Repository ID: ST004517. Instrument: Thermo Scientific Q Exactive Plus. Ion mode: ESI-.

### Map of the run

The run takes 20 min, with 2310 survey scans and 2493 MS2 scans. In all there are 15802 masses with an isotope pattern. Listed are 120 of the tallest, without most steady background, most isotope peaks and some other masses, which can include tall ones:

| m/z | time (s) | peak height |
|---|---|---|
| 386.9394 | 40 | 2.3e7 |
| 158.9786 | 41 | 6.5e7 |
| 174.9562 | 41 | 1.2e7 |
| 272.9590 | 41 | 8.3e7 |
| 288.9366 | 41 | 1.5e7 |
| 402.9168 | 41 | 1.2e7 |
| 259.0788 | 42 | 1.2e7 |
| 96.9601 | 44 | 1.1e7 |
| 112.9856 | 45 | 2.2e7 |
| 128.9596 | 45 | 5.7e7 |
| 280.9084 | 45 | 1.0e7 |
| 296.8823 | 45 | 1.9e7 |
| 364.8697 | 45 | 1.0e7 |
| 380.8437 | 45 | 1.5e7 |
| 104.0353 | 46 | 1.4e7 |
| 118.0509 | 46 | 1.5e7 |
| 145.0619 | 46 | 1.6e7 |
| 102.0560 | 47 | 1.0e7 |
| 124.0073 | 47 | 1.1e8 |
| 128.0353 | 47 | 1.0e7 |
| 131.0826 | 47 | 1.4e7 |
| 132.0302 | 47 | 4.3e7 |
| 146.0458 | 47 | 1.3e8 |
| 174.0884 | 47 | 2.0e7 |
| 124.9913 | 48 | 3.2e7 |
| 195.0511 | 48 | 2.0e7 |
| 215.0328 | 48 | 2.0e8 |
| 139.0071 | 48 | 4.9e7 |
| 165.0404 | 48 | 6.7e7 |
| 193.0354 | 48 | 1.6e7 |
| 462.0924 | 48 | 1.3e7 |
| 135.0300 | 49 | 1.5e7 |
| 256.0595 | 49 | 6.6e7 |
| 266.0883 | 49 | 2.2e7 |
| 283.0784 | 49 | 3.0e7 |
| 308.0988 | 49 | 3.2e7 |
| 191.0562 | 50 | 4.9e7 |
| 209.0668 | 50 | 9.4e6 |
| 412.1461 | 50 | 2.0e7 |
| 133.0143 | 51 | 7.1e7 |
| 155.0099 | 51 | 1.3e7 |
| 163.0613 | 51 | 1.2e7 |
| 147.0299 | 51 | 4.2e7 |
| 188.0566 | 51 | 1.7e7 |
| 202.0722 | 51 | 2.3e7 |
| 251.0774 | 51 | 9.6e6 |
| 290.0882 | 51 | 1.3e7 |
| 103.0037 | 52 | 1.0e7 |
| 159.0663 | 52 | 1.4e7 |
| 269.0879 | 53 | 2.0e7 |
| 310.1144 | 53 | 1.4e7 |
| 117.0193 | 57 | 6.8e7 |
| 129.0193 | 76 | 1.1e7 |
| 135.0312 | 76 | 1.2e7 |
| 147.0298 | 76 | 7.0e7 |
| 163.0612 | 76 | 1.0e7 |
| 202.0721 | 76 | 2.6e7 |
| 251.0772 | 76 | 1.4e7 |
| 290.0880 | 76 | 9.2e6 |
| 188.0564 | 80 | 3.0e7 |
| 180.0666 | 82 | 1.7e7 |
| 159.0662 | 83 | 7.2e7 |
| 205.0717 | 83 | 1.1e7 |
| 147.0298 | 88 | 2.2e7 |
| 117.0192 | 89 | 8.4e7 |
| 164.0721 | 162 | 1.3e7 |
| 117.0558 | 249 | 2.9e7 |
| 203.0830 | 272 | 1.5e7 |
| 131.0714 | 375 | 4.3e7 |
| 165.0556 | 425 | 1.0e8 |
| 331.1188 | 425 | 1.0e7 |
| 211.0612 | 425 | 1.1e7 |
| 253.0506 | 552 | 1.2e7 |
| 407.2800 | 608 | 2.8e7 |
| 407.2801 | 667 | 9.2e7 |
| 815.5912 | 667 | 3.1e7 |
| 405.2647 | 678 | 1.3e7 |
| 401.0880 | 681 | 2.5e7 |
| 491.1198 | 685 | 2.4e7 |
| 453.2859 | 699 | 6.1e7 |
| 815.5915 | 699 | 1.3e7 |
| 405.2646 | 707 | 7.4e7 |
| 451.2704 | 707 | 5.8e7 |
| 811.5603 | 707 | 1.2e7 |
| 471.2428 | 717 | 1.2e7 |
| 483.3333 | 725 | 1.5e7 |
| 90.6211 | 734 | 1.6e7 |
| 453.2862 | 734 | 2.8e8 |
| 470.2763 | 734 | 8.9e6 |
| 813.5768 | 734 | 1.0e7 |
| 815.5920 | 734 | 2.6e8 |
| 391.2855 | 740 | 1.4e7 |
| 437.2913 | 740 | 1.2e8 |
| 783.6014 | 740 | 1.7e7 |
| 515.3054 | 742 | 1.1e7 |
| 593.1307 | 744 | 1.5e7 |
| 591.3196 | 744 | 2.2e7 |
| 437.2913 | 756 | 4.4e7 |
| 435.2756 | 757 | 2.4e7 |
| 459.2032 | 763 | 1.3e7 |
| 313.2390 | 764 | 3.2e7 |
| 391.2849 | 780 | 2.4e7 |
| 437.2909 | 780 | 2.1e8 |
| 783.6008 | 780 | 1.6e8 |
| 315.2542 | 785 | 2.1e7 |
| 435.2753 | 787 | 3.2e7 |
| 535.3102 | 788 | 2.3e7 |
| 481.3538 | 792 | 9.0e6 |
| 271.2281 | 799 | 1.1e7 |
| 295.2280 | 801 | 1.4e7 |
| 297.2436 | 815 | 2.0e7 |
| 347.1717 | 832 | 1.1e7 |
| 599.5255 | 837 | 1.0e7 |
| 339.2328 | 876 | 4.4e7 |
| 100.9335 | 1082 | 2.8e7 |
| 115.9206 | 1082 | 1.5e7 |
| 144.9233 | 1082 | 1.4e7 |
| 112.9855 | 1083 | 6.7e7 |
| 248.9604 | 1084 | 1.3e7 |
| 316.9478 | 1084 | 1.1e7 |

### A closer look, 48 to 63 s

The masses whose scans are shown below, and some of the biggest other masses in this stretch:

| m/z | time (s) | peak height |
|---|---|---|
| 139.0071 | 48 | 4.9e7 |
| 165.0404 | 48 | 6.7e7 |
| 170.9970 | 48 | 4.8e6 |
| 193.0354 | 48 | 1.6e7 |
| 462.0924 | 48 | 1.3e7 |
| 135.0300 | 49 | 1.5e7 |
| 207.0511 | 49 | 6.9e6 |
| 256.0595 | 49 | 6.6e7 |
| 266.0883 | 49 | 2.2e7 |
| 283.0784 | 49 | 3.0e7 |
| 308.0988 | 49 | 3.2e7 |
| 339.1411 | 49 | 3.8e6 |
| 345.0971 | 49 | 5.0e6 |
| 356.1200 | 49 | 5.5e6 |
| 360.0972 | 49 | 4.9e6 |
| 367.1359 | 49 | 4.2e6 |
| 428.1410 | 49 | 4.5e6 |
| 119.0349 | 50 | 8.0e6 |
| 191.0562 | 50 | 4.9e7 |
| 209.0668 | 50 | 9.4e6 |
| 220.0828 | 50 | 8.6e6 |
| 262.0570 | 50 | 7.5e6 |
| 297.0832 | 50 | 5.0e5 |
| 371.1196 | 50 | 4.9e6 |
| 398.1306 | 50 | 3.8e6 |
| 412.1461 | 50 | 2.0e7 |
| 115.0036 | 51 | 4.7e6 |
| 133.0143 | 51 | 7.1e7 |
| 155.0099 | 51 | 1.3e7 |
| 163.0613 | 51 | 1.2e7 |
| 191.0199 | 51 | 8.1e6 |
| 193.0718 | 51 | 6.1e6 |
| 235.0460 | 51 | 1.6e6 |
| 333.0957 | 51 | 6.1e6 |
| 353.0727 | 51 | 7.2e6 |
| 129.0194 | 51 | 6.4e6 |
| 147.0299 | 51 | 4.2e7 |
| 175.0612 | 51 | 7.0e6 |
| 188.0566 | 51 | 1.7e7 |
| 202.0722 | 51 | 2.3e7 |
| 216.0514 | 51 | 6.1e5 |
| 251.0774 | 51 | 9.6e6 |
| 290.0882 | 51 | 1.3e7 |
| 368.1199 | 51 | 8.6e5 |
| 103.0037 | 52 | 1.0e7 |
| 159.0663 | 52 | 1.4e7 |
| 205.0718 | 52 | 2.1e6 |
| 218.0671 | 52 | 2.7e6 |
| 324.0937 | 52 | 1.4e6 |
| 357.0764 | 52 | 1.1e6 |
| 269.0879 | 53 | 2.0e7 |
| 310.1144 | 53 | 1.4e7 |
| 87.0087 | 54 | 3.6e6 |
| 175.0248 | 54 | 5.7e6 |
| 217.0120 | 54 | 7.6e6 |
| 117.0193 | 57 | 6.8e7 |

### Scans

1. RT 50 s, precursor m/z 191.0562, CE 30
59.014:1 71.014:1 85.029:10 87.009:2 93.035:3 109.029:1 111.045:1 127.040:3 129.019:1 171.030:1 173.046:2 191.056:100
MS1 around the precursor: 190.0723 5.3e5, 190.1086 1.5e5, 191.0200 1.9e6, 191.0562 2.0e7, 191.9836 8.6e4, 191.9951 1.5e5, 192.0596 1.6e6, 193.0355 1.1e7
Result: [M-H]- of Quinic acid (C7H12O6); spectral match. O=C(O)C1(O)CC(O)C(O)C(O)C1 A positional isomer or stereoisomer could give the same spectrum. Compound class: Organic oxygen compounds / Organooxygen compounds.
Peak formulas, by exact mass:
- 191.056 precursor
- 173.046 C7H9O5- (loss of H2O)
- 127.040 C6H7O3- (loss of CH2O2 + H2O)
- 111.045 C6H7O2- (loss of CH4O4)
- 109.029 C6H5O2-
- 93.035 C6H5O-
- 87.009 C3H3O3-
- 85.029 C4H5O2-
- 71.014 C3H3O2-
- 59.014 C2H3O2- acetate or sugar cross-ring ion

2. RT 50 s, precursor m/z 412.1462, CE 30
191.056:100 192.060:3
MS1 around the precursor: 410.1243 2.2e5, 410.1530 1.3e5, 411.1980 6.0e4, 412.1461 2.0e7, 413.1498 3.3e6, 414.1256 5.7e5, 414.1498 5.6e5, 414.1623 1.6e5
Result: Ion C15H26NO12-, likely [M-H]- of C15H27NO12; structure open. Likely class: Organooxygen compounds. This scan alone may not settle the call.
Peak formulas, by exact mass:
- 191.056 C7H11O6-

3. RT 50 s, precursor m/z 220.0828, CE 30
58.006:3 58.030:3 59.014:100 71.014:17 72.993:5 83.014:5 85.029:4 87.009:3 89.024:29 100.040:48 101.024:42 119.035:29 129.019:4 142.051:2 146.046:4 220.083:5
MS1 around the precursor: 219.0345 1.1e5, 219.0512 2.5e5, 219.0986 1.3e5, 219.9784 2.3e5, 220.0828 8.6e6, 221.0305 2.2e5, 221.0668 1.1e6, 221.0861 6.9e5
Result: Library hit: N-acetylglucosamine; C8H15NO6; [M-H]-; CC(O)=NC1C(O)OC(CO)C(O)C1O. The spectrum does not separate it from N-Acetyl-D-Mannosamine (CC(O)=NC(C=O)C(O)C(O)C(O)CO). Compound class: Organooxygen compounds.
Peak formulas, by exact mass:
- 220.083 precursor
- 142.051 C6H8NO3- (loss of C2H6O3)
- 119.035 C4H7O4-
- 101.024 C4H5O3-
- 100.040 C4H6NO2-
- 89.024 C3H5O3-
- 83.014 C4H3O2-
- 72.993 C2HO3-
- 71.014 C3H3O2-
- 59.014 C2H3O2-
- 58.030 C2H4NO-

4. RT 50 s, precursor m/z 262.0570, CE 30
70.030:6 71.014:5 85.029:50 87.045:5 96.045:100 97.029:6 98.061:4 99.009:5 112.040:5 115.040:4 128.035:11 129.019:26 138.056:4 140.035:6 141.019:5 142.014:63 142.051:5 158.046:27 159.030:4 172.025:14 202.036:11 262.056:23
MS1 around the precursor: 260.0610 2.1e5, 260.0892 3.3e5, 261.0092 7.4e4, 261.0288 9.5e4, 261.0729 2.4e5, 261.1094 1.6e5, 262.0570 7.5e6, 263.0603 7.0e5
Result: Composition C9H12NO8-; not identified further.
Peak formulas, by exact mass:
- 262.056 precursor
- 202.036 C7H8NO6- (loss of C2H4O2)
- 172.025 C6H6NO5- (loss of C3H6O3)
- 159.030 C6H7O5-
- 158.046 C6H8NO4-
- 142.051 C6H8NO3-
- 142.014 C5H4NO4-
- 141.019 C6H5O4-
- 140.035 C6H6NO3-
- 138.056 C7H8NO2-
- 129.019 C5H5O4-
- 128.035 C5H6NO3-
- 115.040 C5H7O3-
- 112.040 C5H6NO2-
- 99.009 C4H3O3-
- 98.061 C5H8NO-
- 97.029 C5H5O2-
- 96.045 C5H6NO-
- 87.045 C4H7O2-
- 85.029 C4H5O2-
- 71.014 C3H3O2-
- 70.030 C3H4NO-

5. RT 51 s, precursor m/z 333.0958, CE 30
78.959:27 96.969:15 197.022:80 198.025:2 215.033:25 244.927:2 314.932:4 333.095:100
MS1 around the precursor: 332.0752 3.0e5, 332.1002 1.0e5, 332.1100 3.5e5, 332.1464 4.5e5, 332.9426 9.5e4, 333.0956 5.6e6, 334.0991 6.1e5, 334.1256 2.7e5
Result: Composition C10H22O10P-; not identified further. Likely class: Organic phosphoric acids and derivatives.
Peak formulas, by exact mass:
- 333.095 precursor
- 215.033 C5H12O7P-
- 197.022 C5H10O6P-
- 96.969 H2O4P-
- 78.959 O3P-

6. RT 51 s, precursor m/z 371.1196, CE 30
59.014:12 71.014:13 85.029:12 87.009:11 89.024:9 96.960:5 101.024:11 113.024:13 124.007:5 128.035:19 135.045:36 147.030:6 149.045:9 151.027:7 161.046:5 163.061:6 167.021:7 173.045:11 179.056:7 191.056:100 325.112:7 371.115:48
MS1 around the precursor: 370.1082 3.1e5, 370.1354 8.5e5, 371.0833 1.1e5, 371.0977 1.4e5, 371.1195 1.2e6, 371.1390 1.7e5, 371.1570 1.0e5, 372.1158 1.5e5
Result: Best ion formula, uncertain: C13H23O12-.
Peak formulas, by exact mass:
- 371.115 precursor
- 191.056 C7H11O6-
- 179.056 C6H11O6-
- 173.045 C7H9O5-
- 163.061 C6H11O5-
- 161.046 C6H9O5-
- 149.045 C5H9O5-
- 147.030 C5H7O5-
- 135.045 C8H7O2-
- 113.024 C5H5O3-
- 101.024 C4H5O3-
- 89.024 C3H5O3-
- 87.009 C3H3O3-
- 85.029 C4H5O2-
- 71.014 C3H3O2-
- 59.014 C2H3O2-

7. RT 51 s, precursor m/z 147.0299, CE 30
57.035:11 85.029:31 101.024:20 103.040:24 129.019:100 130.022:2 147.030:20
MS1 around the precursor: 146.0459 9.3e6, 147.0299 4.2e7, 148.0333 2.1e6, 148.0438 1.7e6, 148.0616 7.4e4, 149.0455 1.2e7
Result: C5H8O5, seen as [M-H]-. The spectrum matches 2-Hydroxyglutaric acid, O=C(O)CCC(O)C(=O)O (MSI level 2). The spectrum does not separate it from 3-Hydroxyglutaric acid (O=C(O)CC(O)CC(=O)O). Belongs to Organic acids and derivatives / Hydroxy acids and derivatives.
Peak formulas, by exact mass:
- 147.030 precursor
- 129.019 C5H5O4- (loss of H2O)
- 103.040 C4H7O3- (loss of CO2)
- 101.024 C4H5O3- (loss of CH2O2)
- 85.029 C4H5O2- (loss of CH2O3)
- 57.035 C3H5O- (loss of C2H2O4)

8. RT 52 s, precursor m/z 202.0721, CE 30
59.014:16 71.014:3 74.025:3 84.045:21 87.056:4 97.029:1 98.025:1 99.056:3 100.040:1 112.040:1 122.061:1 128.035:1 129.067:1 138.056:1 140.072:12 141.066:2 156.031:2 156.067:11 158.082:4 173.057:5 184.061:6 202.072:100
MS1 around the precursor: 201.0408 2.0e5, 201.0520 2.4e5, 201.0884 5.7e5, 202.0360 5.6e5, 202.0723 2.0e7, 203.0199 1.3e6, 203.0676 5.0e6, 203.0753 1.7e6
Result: Composition C8H12NO5-; not identified further.
Peak formulas, by exact mass:
- 202.072 precursor
- 184.061 C8H10NO4- (loss of H2O)
- 158.082 C7H12NO3- (loss of CO2)
- 156.067 C7H10NO3- (loss of CH2O2)
- 156.031 C6H6NO4- (loss of C2H6O)
- 140.072 C7H10NO2- (loss of CH2O3)
- 138.056 C7H8NO2- (loss of CH2O2 + H2O)
- 128.035 C5H6NO3- (loss of C3H6O2)
- 122.061 C7H8NO- (loss of CH4O4)
- 112.040 C5H6NO2- (loss of C3H6O3)
- 100.040 C4H6NO2-
- 97.029 C5H5O2-
- 84.045 C4H6NO-
- 74.025 C2H4NO2-
- 71.014 C3H3O2-
- 59.014 C2H3O2-

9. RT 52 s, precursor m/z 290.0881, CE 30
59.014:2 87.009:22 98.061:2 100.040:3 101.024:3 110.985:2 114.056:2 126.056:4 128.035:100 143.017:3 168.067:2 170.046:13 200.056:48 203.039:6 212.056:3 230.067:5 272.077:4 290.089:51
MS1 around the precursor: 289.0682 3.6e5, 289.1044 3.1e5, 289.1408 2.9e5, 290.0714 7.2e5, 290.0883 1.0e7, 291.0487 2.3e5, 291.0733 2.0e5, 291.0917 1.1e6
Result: Ion C11H16NO8-, likely [M-H]- of C11H17NO8; structure open. Likely class: Carboxylic acids and derivatives.
Peak formulas, by exact mass:
- 290.089 precursor
- 272.077 C11H14NO7- (loss of H2O)
- 230.067 C9H12NO6- (loss of C2H4O2)
- 200.056 C8H10NO5- (loss of C3H6O3)
- 170.046 C7H8NO4-
- 128.035 C5H6NO3-
- 126.056 C6H8NO2-
- 87.009 C3H3O3-

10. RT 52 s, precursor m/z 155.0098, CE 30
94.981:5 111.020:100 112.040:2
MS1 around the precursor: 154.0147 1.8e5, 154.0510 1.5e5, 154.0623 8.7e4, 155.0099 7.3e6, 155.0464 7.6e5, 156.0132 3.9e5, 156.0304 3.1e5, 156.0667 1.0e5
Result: Ion C5H3N2O4-, likely [M-H]- of C5H4N2O4; structure open.
Candidates for C5H4N2O4 [M-H]-, with the chance of each:
- 36% Orotic acid, O=C(O)c1cc(O)nc(O)n1
- 64% other
Peak formulas, by exact mass:
- 111.020 C4H3N2O2- (loss of CO2)

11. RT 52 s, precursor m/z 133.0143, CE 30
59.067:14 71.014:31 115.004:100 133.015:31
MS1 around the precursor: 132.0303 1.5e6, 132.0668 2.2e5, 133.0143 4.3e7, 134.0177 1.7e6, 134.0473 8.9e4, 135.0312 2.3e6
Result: Ion C4H5O5-, likely [M-H]- of C4H6O5; structure open.
Candidates for C4H6O5 [M-H]-, with the chance of each:
- 41% Malic acid, O=C(O)CC(O)C(=O)O
- 15% 2,4,4-trihydroxybut-3-enoic acid, O=C(O)C(O)C=C(O)O
- 7% 2,3-dihydroxy-4-oxobutanoic acid, O=CC(O)C(O)C(=O)O
- 37% other
Peak formulas, by exact mass:
- 133.015 precursor
- 115.004 C4H3O4- (loss of H2O)
- 71.014 C3H3O2- (loss of CH2O3)

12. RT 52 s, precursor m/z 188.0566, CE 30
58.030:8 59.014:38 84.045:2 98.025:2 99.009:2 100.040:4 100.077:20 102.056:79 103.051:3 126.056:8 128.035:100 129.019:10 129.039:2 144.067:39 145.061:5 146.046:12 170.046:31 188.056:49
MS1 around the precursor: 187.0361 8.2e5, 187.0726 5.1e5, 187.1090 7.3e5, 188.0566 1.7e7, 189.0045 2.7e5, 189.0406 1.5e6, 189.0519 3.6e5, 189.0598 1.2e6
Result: Putatively N-acetyl-dl-glutamic acid (C7H11NO5, [M-H]-): C(=O)(O)CCC(NC(C)=O)C(=O)O. (Organic acids and derivatives > Carboxylic acids and derivatives).
Peak formulas, by exact mass:
- 188.056 precursor
- 170.046 C7H8NO4- (loss of H2O)
- 146.046 C5H8NO4- (loss of C2H2O)
- 144.067 C6H10NO3- (loss of CO2)
- 128.035 C5H6NO3- (loss of C2H4O2)
- 126.056 C6H8NO2- (loss of CH2O3)
- 102.056 C4H8NO2- (loss of C3H2O3)
- 100.077 C5H10NO- (loss of C2O4)
- 100.040 C4H6NO2- (loss of C3H4O3)
- 84.045 C4H6NO-
- 59.014 C2H3O2- acetate or sugar cross-ring ion
- 58.030 C2H4NO-

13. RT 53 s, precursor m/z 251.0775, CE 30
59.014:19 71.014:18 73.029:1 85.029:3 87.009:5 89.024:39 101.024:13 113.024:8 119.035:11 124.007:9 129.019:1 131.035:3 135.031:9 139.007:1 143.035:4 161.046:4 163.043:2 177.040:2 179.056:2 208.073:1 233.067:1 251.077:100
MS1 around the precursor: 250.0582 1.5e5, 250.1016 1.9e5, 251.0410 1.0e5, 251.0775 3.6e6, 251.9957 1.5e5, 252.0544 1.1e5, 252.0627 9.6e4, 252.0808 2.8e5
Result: Composition C9H15O8-; not identified further.
Peak formulas, by exact mass:
- 251.077 precursor
- 179.056 C6H11O6- (loss of C3H4O2)
- 177.040 C6H9O6- (loss of C3H6O2)
- 161.046 C6H9O5- (loss of C3H6O3)
- 143.035 C6H7O4-
- 131.035 C5H7O4-
- 119.035 C4H7O4-
- 113.024 C5H5O3-
- 101.024 C4H5O3-
- 89.024 C3H5O3-
- 87.009 C3H3O3-
- 85.029 C4H5O2-
- 71.014 C3H3O2-
- 59.014 C2H3O2-

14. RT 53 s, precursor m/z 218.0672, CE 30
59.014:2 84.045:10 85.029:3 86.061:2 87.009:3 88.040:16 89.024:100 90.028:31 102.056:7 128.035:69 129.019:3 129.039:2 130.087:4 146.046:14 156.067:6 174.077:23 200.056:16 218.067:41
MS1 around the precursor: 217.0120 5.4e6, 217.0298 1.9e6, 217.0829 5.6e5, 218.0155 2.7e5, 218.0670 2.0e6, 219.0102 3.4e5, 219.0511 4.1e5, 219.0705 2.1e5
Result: Composition C8H12NO6-; not identified further. Likely class: Carboxylic acids and derivatives.
Peak formulas, by exact mass:
- 218.067 precursor
- 200.056 C8H10NO5- (loss of H2O)
- 174.077 C7H12NO4- (loss of CO2)
- 156.067 C7H10NO3- (loss of CH2O3)
- 146.046 C5H8NO4- (loss of C3H4O2)
- 130.087 C6H12NO2- (loss of C2O4)
- 128.035 C5H6NO3- (loss of C3H6O3)
- 102.056 C4H8NO2-
- 89.024 C3H5O3-
- 88.040 C3H6NO2-
- 84.045 C4H6NO-

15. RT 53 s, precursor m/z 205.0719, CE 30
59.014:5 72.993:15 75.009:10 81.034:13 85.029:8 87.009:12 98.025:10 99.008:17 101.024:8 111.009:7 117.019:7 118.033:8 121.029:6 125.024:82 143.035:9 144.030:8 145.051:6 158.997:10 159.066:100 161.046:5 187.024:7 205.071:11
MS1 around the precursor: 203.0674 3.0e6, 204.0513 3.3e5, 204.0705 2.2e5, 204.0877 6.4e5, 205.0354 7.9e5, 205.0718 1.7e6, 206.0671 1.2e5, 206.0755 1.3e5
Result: Composition C8H13O6-; not identified further.
Peak formulas, by exact mass:
- 205.071 precursor
- 161.046 C6H9O5- (loss of C2H4O)
- 159.066 C7H11O4- (loss of CH2O2)
- 145.051 C6H9O4- (loss of C2H4O2)
- 143.035 C6H7O4- (loss of C2H6O2)
- 125.024 C6H5O3-
- 121.029 C7H5O2-
- 117.019 C4H5O4- (loss of C4H8O2)
- 111.009 C5H3O3-
- 101.024 C4H5O3-
- 99.008 C4H3O3-
- 87.009 C3H3O3-
- 85.029 C4H5O2-
- 81.034 C5H5O-
- 75.009 C2H3O3-
- 72.993 C2HO3-
- 59.014 C2H3O2-

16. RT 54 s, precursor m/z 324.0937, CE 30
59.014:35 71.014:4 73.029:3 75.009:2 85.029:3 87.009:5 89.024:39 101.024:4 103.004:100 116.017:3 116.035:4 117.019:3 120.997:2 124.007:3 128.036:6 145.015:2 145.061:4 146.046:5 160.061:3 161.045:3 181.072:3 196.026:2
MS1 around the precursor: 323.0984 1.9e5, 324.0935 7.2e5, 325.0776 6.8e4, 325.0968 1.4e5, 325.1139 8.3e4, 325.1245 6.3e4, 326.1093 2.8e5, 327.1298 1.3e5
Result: Composition C11H18NO10-; not identified further.
Peak formulas, by exact mass:
- 146.046 C5H8NO4-
- 128.036 C5H6NO3-
- 103.004 C3H3O4-
- 101.024 C4H5O3-
- 89.024 C3H5O3-
- 87.009 C3H3O3-
- 59.014 C2H3O2-

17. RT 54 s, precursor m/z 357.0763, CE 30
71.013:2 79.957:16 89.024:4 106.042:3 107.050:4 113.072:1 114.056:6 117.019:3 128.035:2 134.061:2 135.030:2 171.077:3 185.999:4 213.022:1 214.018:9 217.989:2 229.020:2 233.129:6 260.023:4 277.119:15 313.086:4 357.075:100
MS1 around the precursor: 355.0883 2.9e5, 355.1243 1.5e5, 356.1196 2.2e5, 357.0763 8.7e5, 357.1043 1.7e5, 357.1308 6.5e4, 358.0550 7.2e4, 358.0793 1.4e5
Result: Ion C14H17N2O7S-, likely [M-H]- of C14H18N2O7S; structure open. Likely class: Carboxylic acids and derivatives.
Candidates for C14H18N2O7S [M-H]-, with the chance of each:
- 19% NC(Cc1ccc(OS(=O)(=O)O)cc1)C(=O)N1CCCC1C(=O)O (in silico)
- 81% other
Peak formulas, by exact mass:
- 357.075 precursor
- 313.086 C13H17N2O5S- (loss of CO2)
- 277.119 C14H17N2O4- (loss of SO3)
- 260.023 C9H10NO6S- (loss of C5H7NO)
- 233.129 C13H17N2O2-
- 229.020 C12H7NO2S-•
- 217.989 C7H6O6S-•
- 214.018 C8H8NO4S-
- 213.022 C9H9O4S-
- 185.999 C7H6O4S-•
- 171.077 C7H11N2O3-
- 135.030 C4H7O5-
- 134.061 C8H8NO-
- 128.035 C5H6NO3-
- 117.019 C4H5O4-
- 114.056 C5H8NO2-
- 113.072 C5H9N2O-
- 107.050 C7H7O-
- 106.042 C7H6O-•
- 89.024 C3H5O3-
- 71.013 C3H3O2-

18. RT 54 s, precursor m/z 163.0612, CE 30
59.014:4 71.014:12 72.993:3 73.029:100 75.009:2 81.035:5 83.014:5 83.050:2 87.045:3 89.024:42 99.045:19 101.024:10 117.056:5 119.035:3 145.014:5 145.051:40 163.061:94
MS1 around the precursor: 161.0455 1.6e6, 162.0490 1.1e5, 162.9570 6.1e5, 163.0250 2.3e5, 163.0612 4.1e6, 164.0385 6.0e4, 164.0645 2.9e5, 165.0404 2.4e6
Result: Composition C6H11O5-; not identified further.
Peak formulas, by exact mass:
- 163.061 precursor
- 145.051 C6H9O4- (loss of H2O)
- 117.056 C5H9O3- (loss of CH2O2)
- 101.024 C4H5O3- (loss of C2H6O2)
- 99.045 C5H7O2- (loss of CH2O2 + H2O)
- 89.024 C3H5O3- (loss of C3H6O2)
- 83.014 C4H3O2-
- 81.035 C5H5O-
- 73.029 C3H5O2- (loss of C3H6O3)
- 71.014 C3H3O2- (loss of C3H8O3)
- 59.014 C2H3O2-

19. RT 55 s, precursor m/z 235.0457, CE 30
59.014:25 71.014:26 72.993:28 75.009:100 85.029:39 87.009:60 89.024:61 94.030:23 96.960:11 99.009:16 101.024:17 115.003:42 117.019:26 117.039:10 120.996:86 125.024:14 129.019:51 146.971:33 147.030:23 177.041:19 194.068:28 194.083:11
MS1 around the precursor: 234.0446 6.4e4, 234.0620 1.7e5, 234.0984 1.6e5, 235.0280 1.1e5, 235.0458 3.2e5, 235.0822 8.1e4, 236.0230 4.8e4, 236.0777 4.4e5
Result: Best ion formula, uncertain: C8H11O8-.
Peak formulas, by exact mass:
- 177.041 C6H9O6- (loss of C2H2O2)
- 147.030 C5H7O5- (loss of C3H4O3)
- 129.019 C5H5O4-
- 125.024 C6H5O3-
- 117.019 C4H5O4-
- 115.003 C4H3O4-
- 101.024 C4H5O3-
- 99.009 C4H3O3-
- 89.024 C3H5O3-
- 87.009 C3H3O3-
- 85.029 C4H5O2-
- 75.009 C2H3O3-
- 72.993 C2HO3-
- 71.014 C3H3O2-
- 59.014 C2H3O2-

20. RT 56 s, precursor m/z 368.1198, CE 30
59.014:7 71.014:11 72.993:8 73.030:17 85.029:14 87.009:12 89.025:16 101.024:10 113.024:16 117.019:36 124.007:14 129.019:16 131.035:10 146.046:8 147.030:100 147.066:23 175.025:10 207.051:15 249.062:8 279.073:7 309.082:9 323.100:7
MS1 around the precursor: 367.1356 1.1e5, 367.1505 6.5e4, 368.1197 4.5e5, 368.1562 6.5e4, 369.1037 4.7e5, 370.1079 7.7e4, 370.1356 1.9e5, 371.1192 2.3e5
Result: Best ion formula, uncertain: C13H22NO11-.
Peak formulas, by exact mass:
- 309.082 C11H17O10- (loss of C2H5NO)
- 279.073 C10H15O9- (loss of C3H7NO2)
- 249.062 C9H13O8-
- 207.051 C7H11O7-
- 175.025 C6H7O6-
- 147.066 C6H11O4-
- 147.030 C5H7O5-
- 146.046 C5H8NO4-
- 131.035 C5H7O4-
- 129.019 C5H5O4-
- 117.019 C4H5O4-
- 113.024 C5H5O3-
- 101.024 C4H5O3-
- 89.025 C3H5O3-
- 87.009 C3H3O3-
- 85.029 C4H5O2-
- 73.030 C3H5O2-
- 72.993 C2HO3-
- 71.014 C3H3O2-
- 59.014 C2H3O2-

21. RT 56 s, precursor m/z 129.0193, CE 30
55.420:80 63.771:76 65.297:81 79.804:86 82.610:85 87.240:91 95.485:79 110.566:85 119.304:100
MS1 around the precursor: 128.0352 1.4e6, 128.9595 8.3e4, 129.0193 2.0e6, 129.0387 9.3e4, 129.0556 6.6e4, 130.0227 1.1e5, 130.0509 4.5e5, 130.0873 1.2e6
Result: Appears at about the same time as scan 7, which has this ion among its fragments, so it may be a piece broken off in the ion source. Going by this scan only: Best ion formula, uncertain: C5H5O4-. May be an in-source fragment. Much of the strong signal is not assigned to this ion.

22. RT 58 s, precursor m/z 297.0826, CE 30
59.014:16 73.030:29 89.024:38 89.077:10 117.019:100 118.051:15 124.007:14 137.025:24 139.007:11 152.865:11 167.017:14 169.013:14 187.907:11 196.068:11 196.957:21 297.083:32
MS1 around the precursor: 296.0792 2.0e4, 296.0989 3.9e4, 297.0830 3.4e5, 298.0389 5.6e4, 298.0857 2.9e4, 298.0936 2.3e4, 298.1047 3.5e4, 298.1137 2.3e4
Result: Best ion formula, uncertain: C10H17O10-.
Peak formulas, by exact mass:
- 297.083 precursor
- 137.025 C7H5O3-
- 117.019 C4H5O4-
- 89.024 C3H5O3-
- 73.030 C3H5O2-
- 59.014 C2H3O2-

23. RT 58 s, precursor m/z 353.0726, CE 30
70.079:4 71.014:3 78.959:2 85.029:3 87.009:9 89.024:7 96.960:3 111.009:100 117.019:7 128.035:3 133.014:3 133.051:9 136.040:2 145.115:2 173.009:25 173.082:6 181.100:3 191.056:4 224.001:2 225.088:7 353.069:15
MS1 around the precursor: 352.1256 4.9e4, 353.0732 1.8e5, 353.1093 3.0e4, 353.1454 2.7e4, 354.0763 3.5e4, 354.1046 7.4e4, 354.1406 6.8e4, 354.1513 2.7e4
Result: Composition C12H17O12-; not identified further.
Peak formulas, by exact mass:
- 353.069 precursor
- 173.082 C8H13O4-
- 173.009 C6H5O6-
- 133.051 C5H9O4-
- 117.019 C4H5O4-
- 111.009 C5H3O3-
- 89.024 C3H5O3-
- 87.009 C3H3O3-

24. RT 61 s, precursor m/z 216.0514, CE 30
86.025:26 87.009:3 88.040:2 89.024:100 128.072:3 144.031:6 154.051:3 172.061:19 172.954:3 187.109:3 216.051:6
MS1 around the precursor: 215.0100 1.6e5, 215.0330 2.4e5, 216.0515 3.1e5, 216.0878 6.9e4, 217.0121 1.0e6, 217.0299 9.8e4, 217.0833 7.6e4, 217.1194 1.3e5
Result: Composition C8H10NO6-; not identified further. Another ion of the same compound would help confirm this.
Peak formulas, by exact mass:
- 216.051 precursor
- 172.061 C7H10NO4- (loss of CO2)
- 144.031 C5H6NO4- (loss of C3H4O2)
- 89.024 C3H5O3-
- 86.025 C3H4NO2-

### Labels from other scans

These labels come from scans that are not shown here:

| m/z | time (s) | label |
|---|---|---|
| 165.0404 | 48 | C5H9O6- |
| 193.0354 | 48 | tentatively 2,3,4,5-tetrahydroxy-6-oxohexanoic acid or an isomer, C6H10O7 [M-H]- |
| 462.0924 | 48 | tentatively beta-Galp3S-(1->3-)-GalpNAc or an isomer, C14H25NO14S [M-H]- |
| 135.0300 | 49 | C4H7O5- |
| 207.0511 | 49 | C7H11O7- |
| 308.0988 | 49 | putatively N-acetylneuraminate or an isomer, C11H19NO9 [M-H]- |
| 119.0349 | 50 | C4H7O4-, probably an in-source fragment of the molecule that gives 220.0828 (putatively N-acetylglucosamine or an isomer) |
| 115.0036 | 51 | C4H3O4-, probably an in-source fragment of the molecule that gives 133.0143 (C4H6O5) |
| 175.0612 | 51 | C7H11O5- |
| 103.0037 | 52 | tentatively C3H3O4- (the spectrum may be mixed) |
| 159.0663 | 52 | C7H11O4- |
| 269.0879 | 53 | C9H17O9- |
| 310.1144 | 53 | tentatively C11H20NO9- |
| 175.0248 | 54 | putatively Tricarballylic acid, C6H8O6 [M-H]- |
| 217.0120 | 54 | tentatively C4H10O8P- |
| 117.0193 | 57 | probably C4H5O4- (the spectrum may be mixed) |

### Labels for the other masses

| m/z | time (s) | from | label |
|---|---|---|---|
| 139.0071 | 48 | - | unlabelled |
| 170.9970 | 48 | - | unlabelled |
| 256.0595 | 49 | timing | probably [M+Cl]- of the molecule that gives 220.0828 (putatively N-acetylglucosamine or an isomer) |
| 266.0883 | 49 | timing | probably [M+HCOO]- of the molecule that gives 220.0828 (putatively N-acetylglucosamine or an isomer) |
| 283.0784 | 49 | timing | probably [M+NO3]- of the molecule that gives 220.0828 (putatively N-acetylglucosamine or an isomer) |
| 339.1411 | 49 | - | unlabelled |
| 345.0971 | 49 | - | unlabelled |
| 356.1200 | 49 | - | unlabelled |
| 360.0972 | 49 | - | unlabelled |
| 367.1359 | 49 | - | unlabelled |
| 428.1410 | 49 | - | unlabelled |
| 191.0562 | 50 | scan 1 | putatively Quinic acid, C7H12O6 [M-H]- |
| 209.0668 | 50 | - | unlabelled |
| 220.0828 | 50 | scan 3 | putatively N-acetylglucosamine or an isomer, C8H15NO6 [M-H]- |
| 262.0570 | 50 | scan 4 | C9H12NO8- |
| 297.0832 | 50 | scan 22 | tentatively C10H17O10- |
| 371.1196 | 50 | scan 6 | tentatively C13H23O12- |
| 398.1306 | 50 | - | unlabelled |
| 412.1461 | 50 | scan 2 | probably C15H27NO12 [M-H]- |
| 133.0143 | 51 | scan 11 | probably C4H6O5 [M-H]- |
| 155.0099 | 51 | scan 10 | probably C5H4N2O4 [M-H]- |
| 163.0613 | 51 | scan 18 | C6H11O5- |
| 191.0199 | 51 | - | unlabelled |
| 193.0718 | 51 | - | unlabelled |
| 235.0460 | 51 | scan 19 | tentatively C8H11O8- |
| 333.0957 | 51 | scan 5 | C10H22O10P- |
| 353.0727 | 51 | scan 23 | C12H17O12- |
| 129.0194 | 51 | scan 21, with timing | C5H5O4-, probably an in-source fragment of the molecule that gives 147.0299 (putatively 2-Hydroxyglutaric acid or an isomer) |
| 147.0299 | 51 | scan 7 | putatively 2-Hydroxyglutaric acid or an isomer, C5H8O5 [M-H]- |
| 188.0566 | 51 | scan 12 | putatively N-acetyl-dl-glutamic acid, C7H11NO5 [M-H]- |
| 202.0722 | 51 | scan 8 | C8H12NO5- |
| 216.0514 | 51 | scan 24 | probably C8H10NO6- |
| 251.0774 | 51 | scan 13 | C9H15O8- |
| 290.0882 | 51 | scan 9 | probably C11H17NO8 [M-H]- |
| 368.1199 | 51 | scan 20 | tentatively C13H22NO11- |
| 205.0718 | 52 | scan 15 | C8H13O6- |
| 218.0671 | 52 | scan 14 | C8H12NO6- |
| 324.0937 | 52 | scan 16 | C11H18NO10- |
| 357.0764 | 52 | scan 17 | probably C14H18N2O7S [M-H]- |
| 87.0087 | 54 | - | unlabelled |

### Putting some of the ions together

- At 50 s, 5 masses probably come from one molecule, putatively N-acetylglucosamine or an isomer (C8H15NO6): 220.0828 [M-H]-, 266.0883 [M+HCOO]-, 256.0595 [M+Cl]-, 283.0784 [M+NO3]- and 119.0349 fragment.
- At 51 s, 2 masses probably come from one molecule, C4H6O5: 133.0143 [M-H]- and 115.0036 fragment.
- At 51 s, 2 masses probably come from one molecule, putatively 2-Hydroxyglutaric acid or an isomer (C5H8O5): 147.0299 [M-H]- and 129.0194 fragment.